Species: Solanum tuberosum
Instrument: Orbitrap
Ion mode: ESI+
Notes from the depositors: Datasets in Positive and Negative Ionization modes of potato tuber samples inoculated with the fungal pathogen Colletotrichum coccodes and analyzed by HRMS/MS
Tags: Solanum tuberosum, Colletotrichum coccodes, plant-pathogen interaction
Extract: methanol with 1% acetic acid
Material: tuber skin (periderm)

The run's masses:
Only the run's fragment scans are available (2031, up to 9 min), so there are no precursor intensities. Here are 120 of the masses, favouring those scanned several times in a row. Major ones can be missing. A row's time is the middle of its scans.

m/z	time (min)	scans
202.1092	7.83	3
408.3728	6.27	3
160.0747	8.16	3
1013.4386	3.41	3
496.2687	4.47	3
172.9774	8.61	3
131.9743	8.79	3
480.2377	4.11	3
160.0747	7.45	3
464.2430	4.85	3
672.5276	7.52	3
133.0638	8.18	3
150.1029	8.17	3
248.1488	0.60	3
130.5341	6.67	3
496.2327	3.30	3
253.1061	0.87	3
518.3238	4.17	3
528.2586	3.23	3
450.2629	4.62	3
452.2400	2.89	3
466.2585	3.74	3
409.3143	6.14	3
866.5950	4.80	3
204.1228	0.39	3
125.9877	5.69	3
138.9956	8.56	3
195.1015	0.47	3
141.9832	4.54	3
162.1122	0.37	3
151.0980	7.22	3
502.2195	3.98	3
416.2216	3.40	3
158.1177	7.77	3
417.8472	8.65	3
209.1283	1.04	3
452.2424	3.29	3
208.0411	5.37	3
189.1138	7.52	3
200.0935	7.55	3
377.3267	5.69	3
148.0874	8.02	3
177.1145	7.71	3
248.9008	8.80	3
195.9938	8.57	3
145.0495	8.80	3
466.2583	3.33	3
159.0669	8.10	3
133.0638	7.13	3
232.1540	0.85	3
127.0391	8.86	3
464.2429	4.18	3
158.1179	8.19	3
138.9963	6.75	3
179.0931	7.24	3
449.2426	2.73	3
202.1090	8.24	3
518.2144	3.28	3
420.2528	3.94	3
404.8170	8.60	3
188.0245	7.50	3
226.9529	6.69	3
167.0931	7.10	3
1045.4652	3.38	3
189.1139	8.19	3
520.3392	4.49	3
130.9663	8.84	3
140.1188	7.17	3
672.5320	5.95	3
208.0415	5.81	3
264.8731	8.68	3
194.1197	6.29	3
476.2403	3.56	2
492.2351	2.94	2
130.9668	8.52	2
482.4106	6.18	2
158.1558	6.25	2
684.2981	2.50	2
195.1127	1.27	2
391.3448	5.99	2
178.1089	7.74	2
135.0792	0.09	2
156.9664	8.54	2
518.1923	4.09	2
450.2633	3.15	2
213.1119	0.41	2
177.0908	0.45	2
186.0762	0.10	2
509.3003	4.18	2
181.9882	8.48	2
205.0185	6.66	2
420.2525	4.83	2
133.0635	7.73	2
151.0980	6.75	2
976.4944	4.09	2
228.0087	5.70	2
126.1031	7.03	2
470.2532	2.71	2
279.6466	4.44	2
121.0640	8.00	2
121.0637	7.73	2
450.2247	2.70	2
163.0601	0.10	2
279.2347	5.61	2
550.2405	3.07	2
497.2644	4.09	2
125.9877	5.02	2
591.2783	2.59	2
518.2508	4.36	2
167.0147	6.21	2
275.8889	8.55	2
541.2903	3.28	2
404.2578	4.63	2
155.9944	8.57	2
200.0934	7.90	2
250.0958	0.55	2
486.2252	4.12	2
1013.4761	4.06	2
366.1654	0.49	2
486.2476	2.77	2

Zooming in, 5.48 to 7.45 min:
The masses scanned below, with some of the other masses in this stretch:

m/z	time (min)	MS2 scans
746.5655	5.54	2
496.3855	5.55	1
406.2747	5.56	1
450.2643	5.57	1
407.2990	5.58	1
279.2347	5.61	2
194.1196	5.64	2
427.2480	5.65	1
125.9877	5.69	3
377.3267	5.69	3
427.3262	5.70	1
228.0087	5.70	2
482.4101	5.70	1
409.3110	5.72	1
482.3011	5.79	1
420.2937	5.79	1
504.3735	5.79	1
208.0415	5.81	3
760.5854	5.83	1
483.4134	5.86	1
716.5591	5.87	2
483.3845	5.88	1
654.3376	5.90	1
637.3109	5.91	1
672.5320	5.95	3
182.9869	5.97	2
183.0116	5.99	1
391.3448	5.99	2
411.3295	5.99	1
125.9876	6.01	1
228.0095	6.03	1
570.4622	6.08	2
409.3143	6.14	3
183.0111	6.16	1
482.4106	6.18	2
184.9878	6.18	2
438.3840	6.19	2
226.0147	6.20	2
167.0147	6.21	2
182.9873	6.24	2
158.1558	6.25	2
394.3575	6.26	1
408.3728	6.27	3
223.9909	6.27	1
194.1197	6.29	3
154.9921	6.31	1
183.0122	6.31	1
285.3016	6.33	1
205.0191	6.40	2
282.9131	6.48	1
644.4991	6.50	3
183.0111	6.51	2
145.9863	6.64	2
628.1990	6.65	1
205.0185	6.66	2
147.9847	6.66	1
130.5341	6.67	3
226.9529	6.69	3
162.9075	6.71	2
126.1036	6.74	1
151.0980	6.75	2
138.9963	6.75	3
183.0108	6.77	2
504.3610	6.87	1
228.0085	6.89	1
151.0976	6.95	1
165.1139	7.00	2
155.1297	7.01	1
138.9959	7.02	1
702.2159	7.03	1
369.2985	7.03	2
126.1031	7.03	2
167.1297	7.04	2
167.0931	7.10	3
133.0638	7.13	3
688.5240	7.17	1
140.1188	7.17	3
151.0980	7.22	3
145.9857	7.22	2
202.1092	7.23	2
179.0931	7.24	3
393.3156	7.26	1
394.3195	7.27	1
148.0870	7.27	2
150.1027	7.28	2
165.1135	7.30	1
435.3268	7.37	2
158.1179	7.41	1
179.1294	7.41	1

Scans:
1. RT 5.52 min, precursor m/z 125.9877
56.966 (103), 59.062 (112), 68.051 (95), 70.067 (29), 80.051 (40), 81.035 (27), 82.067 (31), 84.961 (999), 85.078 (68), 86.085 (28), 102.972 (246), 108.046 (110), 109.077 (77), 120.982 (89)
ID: Likely inorganic or metal-containing ion. Confidence 0.80.

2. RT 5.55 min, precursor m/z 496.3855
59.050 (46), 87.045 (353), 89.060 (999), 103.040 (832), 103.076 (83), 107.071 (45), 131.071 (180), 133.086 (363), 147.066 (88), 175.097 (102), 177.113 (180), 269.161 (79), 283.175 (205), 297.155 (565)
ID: Likely formula C25H50O8 ([M+NH4]+, ion C25H54NO8+). Confidence 0.95. Likely class: Carboxylic acids and derivatives.
Chance of each structure for C25H50O8 [M+NH4]+:
0.07 CCCCCCCCCCCCCOCCOCCOCCOCCOCCOCC(=O)O
0.03 CCCCCCCCCCCCCOC(=O)COCCOCCOCCOCCOCCO (in silico)
0.90 none of these
Peaks:
297.155 C12H25O8+ (C13H29N lost)
283.175 C12H27O7+
269.161 C11H25O7+
177.113 C8H17O4+
175.097 C8H15O4+
147.066 C6H11O4+
133.086 C6H13O3+
131.071 C6H11O3+
107.071 C4H11O3+
103.076 C5H11O2+
103.040 C4H7O3+
89.060 C4H9O2+
87.045 C4H7O2+
59.050 C3H7O+

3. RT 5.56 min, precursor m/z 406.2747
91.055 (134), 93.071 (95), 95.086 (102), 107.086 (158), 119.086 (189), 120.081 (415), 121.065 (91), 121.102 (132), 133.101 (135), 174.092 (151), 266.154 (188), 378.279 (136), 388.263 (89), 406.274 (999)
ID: Level 4: C27H36NO2+.
Peaks:
406.274 C27H36NO2+ precursor
388.263 C27H34NO+ (H2O lost)
378.279 C26H36NO+ (CO lost)
266.154 C18H20NO+ (C9H16O lost)
174.092 C11H12NO+
133.101 C10H13+
121.102 C9H13+
121.065 C8H9O+
120.081 C8H10N+
119.086 C9H11+
107.086 C8H11+
95.086 C7H11+
93.071 C7H9+
91.055 C7H7+

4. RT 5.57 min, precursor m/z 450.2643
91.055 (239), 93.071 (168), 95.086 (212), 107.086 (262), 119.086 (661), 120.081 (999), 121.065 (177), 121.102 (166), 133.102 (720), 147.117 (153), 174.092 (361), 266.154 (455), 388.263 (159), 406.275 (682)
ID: Losses from the precursor: CO2 to 406.275. Formula candidates: C28H36NO4+ 0.61. Top candidate: [M+H]+ of C28H35NO4. Assuming C28H36NO4+: assigned product ions: 406.275 C27H36NO2+, 388.263 C27H34NO+, 266.154 C18H20NO+, 174.092 C11H12NO+, 147.117 C11H15+, 133.102 C10H13+, 121.102 C9H13+, 121.065 C8H9O+, 120.081 C8H10N+, 119.086 C9H11+, 107.086 C8H11+, 95.086 C7H11+, 93.071 C7H9+, 91.055 C7H7+.

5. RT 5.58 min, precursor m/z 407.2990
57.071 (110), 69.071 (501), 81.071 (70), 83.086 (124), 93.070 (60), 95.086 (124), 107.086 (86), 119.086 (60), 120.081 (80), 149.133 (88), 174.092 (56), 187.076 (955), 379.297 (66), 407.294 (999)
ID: Small ions: 149.133 C11H17+, 120.081 C8H10N+, 119.086 C9H11+, 107.086 C8H11+, 95.086 C7H11+, 93.070 C7H9+, 83.086 C6H11+.

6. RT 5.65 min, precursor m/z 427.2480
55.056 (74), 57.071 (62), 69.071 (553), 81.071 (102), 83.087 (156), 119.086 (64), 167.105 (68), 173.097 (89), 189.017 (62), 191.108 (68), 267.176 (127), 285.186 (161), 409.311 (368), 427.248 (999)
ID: Best ion formula, uncertain: C26H35O5+.

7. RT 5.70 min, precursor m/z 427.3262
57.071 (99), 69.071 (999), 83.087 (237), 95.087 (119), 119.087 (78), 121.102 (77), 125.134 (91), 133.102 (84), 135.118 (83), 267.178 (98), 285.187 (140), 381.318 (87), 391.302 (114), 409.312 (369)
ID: Small ions: 133.102 C10H13+.

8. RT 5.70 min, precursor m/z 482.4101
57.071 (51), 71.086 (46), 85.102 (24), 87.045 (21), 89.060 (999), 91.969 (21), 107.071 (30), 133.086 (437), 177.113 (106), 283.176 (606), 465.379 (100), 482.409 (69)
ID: Small ions: 133.086 C6H13O3+, 89.060 C4H9O2+.

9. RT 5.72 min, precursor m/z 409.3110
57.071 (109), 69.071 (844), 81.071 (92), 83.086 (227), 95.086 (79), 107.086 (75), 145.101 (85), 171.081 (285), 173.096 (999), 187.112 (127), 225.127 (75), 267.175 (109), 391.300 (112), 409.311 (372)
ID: Best ion formula, uncertain: C28H41O2+. Confidence 0.59.
Peaks:
409.311 C28H41O2+ precursor
391.300 C28H39O+ (H2O lost)
267.175 C19H23O+ (C9H18O lost)
225.127 C16H17O+ (C12H24O lost)
187.112 C13H15O+
173.096 C12H13O+
171.081 C12H11O+
145.101 C11H13+
107.086 C8H11+
95.086 C7H11+
83.086 C6H11+
81.071 C6H9+
69.071 C5H9+
57.071 C4H9+

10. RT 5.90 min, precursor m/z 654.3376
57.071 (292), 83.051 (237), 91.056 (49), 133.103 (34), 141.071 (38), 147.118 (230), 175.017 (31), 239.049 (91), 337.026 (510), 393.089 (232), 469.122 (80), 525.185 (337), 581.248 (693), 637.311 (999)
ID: Formula only (level 4): ion C37H42F2N7O2+; adduct uncertain.
Peaks:
637.311 C37H39F2N6O2+ (NH3 lost)
581.248 C33H31F2N6O2+ (C4H11N lost)
525.185 C29H23F2N6O2+ (C8H19N lost)
469.122 C25H15F2N6O2+ (C12H27N lost)
91.056 C4H8FO+

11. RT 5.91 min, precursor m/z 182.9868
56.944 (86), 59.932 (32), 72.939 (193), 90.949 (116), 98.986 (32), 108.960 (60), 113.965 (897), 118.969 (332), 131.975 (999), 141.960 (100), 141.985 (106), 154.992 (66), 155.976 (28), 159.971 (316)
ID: Likely inorganic or metal-containing ion. Confidence 0.80.

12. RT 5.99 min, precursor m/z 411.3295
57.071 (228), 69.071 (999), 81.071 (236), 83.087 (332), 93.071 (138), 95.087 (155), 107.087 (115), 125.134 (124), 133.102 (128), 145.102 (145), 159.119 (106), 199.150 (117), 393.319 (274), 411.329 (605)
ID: Small ions: 133.102 C10H13+.

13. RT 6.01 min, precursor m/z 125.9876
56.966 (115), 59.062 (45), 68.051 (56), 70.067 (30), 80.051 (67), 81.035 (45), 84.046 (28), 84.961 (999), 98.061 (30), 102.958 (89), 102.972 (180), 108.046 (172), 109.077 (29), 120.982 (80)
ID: Likely inorganic or metal-containing ion. Confidence 0.80.

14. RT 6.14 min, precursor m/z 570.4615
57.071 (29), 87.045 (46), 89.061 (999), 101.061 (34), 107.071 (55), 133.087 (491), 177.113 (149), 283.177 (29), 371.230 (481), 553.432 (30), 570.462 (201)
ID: Small ions: 133.087 C6H13O3+, 107.071 C4H11O3+.

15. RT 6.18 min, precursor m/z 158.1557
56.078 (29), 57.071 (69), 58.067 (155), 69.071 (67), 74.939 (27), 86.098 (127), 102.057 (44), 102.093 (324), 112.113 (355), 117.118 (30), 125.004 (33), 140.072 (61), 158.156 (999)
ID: Losses from the precursor: C2H6O to 112.113, C4H8 to 102.093.

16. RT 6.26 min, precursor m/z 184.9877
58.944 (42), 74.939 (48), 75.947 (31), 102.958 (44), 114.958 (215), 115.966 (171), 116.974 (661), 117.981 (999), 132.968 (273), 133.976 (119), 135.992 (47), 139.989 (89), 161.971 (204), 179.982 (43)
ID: Likely inorganic or metal-containing ion. Confidence 0.80.

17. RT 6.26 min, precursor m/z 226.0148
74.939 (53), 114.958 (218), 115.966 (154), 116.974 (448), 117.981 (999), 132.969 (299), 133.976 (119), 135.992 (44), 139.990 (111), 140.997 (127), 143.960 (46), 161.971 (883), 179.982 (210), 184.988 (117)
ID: Likely inorganic or metal-containing ion. Confidence 0.80.

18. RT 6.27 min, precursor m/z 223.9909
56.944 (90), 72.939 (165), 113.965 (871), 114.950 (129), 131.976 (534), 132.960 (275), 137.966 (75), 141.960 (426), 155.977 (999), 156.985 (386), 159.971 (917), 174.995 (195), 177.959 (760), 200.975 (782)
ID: Likely inorganic or metal-containing ion. Confidence 0.80.

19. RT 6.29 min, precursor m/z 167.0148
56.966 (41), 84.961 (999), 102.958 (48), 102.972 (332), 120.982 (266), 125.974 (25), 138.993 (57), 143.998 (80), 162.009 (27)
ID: Likely inorganic or metal-containing ion. Confidence 0.80.

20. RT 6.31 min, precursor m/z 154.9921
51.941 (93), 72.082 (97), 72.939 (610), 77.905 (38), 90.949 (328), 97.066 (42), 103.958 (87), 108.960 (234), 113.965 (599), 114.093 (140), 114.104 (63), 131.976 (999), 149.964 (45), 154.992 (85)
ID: Likely inorganic or metal-containing ion. Confidence 0.80.

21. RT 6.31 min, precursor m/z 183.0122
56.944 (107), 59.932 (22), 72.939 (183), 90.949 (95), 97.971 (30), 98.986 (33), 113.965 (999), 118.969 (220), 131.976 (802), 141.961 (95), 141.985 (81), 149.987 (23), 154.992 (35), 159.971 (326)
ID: Likely inorganic or metal-containing ion. Confidence 0.80.

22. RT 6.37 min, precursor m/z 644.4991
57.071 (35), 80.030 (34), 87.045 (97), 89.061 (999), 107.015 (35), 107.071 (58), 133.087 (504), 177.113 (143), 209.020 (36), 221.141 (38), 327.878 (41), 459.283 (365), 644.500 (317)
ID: Small ions: 133.087 C6H13O3+, 107.071 C4H11O3+.

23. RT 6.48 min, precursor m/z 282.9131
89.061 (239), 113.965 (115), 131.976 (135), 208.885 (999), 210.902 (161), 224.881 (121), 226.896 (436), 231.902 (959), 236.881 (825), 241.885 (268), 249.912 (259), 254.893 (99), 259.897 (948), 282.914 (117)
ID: Likely inorganic or metal-containing ion. Confidence 0.80.

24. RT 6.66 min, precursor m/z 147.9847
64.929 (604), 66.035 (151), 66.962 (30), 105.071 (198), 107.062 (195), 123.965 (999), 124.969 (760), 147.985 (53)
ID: Likely inorganic or metal-containing ion. Confidence 0.80.

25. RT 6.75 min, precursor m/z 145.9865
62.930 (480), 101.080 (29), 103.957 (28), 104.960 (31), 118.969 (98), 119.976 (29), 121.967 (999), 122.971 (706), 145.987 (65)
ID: Likely inorganic or metal-containing ion. Confidence 0.80.

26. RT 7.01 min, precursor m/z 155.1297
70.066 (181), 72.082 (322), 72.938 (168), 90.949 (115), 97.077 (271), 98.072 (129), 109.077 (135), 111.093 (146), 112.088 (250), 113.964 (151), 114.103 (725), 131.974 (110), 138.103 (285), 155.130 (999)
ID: The ion is C7H15N4+. Confidence 1.00.
Peaks:
155.130 C7H15N4+ precursor
138.103 C7H12N3+ (NH3 lost)
114.103 C5H12N3+ (C2H3N lost)
112.088 C5H10N3+ (C2H5N lost)
111.093 C6H11N2+ (CH4N2 lost)
109.077 C6H9N2+ (CH6N2 lost)
98.072 C4H8N3+ (C3H7N lost)
97.077 C5H9N2+ (C2H6N2 lost)
72.082 C4H10N+ (C3H5N3 lost)
70.066 C4H8N+ (C3H7N3 lost)

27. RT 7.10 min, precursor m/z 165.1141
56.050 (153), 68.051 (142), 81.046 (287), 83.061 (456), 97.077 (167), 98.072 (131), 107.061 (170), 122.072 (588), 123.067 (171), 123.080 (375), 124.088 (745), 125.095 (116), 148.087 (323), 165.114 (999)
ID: The ion is C8H13N4+. Confidence 1.00.
Peaks:
165.114 C8H13N4+ precursor
148.087 C8H10N3+ (NH3 lost)
124.088 C6H10N3+ (C2H3N lost)
123.080 C6H9N3+•
123.067 C5H7N4+ (C3H6 lost)
122.072 C6H8N3+ (C2H5N lost)
107.061 C6H7N2+ (C2H6N2 lost)
98.072 C4H8N3+ (C4H5N lost)
97.077 C5H9N2+ (C3H4N2 lost)
83.061 C4H7N2+ (C4H6N2 lost)
81.046 C4H5N2+ (C4H8N2 lost)
68.051 C4H6N+ (C4H7N3 lost)
56.050 C3H6N+ (C5H7N3 lost)

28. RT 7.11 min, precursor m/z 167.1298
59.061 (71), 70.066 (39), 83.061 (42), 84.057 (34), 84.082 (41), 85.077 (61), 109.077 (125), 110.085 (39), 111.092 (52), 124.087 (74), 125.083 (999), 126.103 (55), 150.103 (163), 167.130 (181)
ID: Likely formula C8H14N4 ([M+H]+, ion C8H15N4+). Confidence 0.89.
Peaks:
167.130 C8H15N4+ precursor
150.103 C8H12N3+ (NH3 lost)
126.103 C6H12N3+ (C2H3N lost)
125.083 C5H9N4+ (C3H6 lost)
124.087 C6H10N3+ (C2H5N lost)
111.092 C6H11N2+ (C2H4N2 lost)
109.077 C6H9N2+ (C2H6N2 lost)
85.077 C4H9N2+ (C4H6N2 lost)
84.082 C5H10N+ (C3H5N3 lost)
83.061 C4H7N2+ (C4H8N2 lost)
59.061 C2H7N2+ (C6H8N2 lost)

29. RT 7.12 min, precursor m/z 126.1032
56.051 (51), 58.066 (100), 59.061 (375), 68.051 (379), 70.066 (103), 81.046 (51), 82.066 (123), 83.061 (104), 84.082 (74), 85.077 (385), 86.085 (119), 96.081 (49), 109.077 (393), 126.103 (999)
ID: The ion is C6H12N3+. Confidence 1.00.
Peaks:
126.103 C6H12N3+ precursor
109.077 C6H9N2+ (NH3 lost)
85.077 C4H9N2+ (C2H3N lost)
84.082 C5H10N+ (CH2N2 lost)
83.061 C4H7N2+ (C2H5N lost)
82.066 C5H8N+ (CH4N2 lost)
81.046 C4H5N2+ (C2H7N lost)
70.066 C4H8N+ (C2H4N2 lost)
68.051 C4H6N+ (C2H6N2 lost)
59.061 C2H7N2+ (C4H5N lost)
58.066 C3H8N+ (C3H4N2 lost)
56.051 C3H6N+ (C3H6N2 lost)

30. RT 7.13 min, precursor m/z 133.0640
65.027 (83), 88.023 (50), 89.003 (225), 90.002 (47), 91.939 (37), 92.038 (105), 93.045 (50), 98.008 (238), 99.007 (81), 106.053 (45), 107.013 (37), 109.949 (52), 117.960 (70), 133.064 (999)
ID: Losses from the precursor: HCN to 106.053. Small ions: 93.045 C5H5N2+.

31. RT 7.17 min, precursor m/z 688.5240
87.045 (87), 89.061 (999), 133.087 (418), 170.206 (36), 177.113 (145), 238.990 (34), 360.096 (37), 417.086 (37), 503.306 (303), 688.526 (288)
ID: Likely formula C34H70O12 ([M+NH4]+, ion C34H74NO12+). Confidence 0.88. Likely class: Organooxygen compounds.
Chance of each structure for C34H70O12 [M+NH4]+:
0.19 CCCCCCCCCCCCOCCOCCOCCOCCOCCOCCOCCOCCOCCOCCOCCO
0.04 CCCCCCCCCCC(C)OCCOCCOCCOCCOCCOCCOCCOCCOCCOCCOCCO (in silico)
0.77 none of these
Peaks:
688.526 C34H74NO12+ precursor
503.306 C22H47O12+ (C12H27N lost)
177.113 C8H17O4+
133.087 C6H13O3+
89.061 C4H9O2+
87.045 C4H7O2+

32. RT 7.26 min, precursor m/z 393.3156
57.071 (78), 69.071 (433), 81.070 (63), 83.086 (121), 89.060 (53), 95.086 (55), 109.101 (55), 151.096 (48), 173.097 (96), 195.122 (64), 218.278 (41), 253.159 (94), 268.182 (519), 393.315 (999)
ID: The ion is C28H41O+. Confidence 0.91.
Peaks:
393.315 C28H41O+ precursor
268.182 C19H24O+•
253.159 C18H21O+ (C10H20 lost)
173.097 C12H13O+
109.101 C8H13+
95.086 C7H11+
83.086 C6H11+
81.070 C6H9+
69.071 C5H9+
57.071 C4H9+

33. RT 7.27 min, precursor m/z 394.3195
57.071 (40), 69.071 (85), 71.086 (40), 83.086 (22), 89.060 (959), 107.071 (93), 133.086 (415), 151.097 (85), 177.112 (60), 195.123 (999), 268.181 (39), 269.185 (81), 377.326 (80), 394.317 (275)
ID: Best ion formula, uncertain: C28H41O+. The selected precursor is its M+1 isotope peak.

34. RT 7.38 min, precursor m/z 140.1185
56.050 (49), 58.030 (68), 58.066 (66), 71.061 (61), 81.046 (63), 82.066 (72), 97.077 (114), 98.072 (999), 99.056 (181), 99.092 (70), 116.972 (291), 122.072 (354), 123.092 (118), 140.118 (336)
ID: The ion is C7H14N3+. Confidence 1.00.
Peaks:
140.118 C7H14N3+ precursor
123.092 C7H11N2+ (NH3 lost)
99.092 C5H11N2+ (C2H3N lost)
98.072 C4H8N3+ (C3H6 lost)
97.077 C5H9N2+ (C2H5N lost)
82.066 C5H8N+ (C2H6N2 lost)
81.046 C4H5N2+ (C3H9N lost)
71.061 C3H7N2+ (C4H7N lost)
58.066 C3H8N+ (C4H6N2 lost)
56.050 C3H6N+ (C4H8N2 lost)

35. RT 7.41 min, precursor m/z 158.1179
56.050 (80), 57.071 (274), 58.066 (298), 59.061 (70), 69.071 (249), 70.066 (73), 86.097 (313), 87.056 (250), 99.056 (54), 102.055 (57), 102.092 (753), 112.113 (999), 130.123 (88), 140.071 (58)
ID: Likely formula C8H15NO2 ([M+H]+, ion C8H16NO2+). Confidence 0.93. Likely class: Carboxylic acids and derivatives.
Peaks:
130.123 C7H16NO+ (CO lost)
112.113 C7H14N+ (CH2O2 lost)
102.092 C5H12NO+ (C3H4O lost)
102.055 C4H8NO2+ (C4H8 lost)
86.097 C5H12N+ (C3H4O2 lost)
70.066 C4H8N+ (C4H8O2 lost)
69.071 C5H9+ (C3H7NO2 lost)
58.066 C3H8N+ (C5H8O2 lost)
57.071 C4H9+ (C4H7NO2 lost)
56.050 C3H6N+ (C5H10O2 lost)

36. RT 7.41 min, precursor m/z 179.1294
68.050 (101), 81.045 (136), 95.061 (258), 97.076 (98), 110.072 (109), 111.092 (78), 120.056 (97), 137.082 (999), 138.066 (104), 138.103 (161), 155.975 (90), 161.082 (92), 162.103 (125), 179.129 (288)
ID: The ion is C9H15N4+. Confidence 0.99.
Peaks:
179.129 C9H15N4+ precursor
162.103 C9H12N3+ (NH3 lost)
138.103 C7H12N3+ (C2H3N lost)
137.082 C6H9N4+ (C3H6 lost)
120.056 C6H6N3+ (C3H9N lost)
111.092 C6H11N2+ (C3H4N2 lost)
110.072 C5H8N3+ (C4H7N lost)
97.076 C5H9N2+ (C4H6N2 lost)
95.061 C5H7N2+ (C4H8N2 lost)
81.045 C4H5N2+ (C5H10N2 lost)
68.050 C4H6N+ (C5H9N3 lost)

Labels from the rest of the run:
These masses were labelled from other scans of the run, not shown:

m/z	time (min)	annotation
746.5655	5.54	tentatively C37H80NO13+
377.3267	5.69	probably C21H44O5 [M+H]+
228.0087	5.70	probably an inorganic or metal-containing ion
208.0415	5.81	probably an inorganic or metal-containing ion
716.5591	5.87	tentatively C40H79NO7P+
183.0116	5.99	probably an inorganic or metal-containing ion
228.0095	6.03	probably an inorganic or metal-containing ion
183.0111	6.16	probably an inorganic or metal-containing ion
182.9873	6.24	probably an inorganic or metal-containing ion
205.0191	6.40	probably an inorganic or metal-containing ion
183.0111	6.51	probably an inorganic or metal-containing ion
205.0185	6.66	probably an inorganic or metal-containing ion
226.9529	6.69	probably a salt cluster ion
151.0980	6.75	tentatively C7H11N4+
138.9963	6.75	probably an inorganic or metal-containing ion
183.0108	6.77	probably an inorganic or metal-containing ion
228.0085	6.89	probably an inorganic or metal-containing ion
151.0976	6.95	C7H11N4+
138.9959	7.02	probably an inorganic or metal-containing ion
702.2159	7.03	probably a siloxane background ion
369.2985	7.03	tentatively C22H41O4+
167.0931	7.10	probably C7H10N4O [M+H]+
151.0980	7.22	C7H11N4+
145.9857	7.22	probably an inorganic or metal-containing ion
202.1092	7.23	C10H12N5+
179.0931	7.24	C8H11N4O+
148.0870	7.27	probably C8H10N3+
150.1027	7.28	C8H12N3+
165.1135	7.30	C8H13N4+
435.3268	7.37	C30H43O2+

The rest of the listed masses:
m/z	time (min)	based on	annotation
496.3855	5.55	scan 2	probably C25H50O8 [M+NH4]+
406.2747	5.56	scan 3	C27H36NO2+
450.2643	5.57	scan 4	not assigned
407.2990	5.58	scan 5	not assigned
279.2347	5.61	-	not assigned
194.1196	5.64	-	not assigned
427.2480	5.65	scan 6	tentatively C26H35O5+
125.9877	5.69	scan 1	probably an inorganic or metal-containing ion
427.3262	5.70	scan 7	not assigned
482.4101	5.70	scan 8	not assigned
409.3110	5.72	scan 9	tentatively C28H41O2+
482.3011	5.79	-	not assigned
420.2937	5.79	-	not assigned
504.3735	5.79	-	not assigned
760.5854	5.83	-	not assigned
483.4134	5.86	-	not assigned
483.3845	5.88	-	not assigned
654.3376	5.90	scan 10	C37H42F2N7O2+
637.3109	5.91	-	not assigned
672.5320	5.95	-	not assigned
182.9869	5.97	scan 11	probably an inorganic or metal-containing ion
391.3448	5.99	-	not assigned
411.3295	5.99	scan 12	not assigned
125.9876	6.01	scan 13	probably an inorganic or metal-containing ion
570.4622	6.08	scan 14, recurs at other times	not assigned (perhaps background, or a peak's tail)
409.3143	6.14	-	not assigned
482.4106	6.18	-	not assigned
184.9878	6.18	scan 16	probably an inorganic or metal-containing ion
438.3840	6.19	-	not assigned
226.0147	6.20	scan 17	probably an inorganic or metal-containing ion
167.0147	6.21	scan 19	probably an inorganic or metal-containing ion
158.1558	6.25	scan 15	not assigned
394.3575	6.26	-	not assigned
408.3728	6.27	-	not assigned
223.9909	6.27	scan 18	probably an inorganic or metal-containing ion
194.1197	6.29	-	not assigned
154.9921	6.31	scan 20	probably an inorganic or metal-containing ion
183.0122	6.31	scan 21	probably an inorganic or metal-containing ion
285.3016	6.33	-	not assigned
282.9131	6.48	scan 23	probably an inorganic or metal-containing ion
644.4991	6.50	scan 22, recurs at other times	not assigned (perhaps background, or a peak's tail)
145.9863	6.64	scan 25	probably an inorganic or metal-containing ion
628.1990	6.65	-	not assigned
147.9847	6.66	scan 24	probably an inorganic or metal-containing ion
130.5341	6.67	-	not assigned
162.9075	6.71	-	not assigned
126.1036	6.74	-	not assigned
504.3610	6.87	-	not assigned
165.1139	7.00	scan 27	C8H13N4+
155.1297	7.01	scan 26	C7H15N4+
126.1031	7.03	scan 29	C6H12N3+
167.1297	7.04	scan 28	probably C8H14N4 [M+H]+
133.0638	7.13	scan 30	not assigned
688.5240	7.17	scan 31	probably C34H70O12 [M+NH4]+
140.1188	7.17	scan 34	C7H14N3+
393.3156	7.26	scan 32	C28H41O+
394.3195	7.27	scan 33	perhaps an isotope peak of C28H41O+
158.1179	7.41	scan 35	probably C8H15NO2 [M+H]+
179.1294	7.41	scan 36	C9H15N4+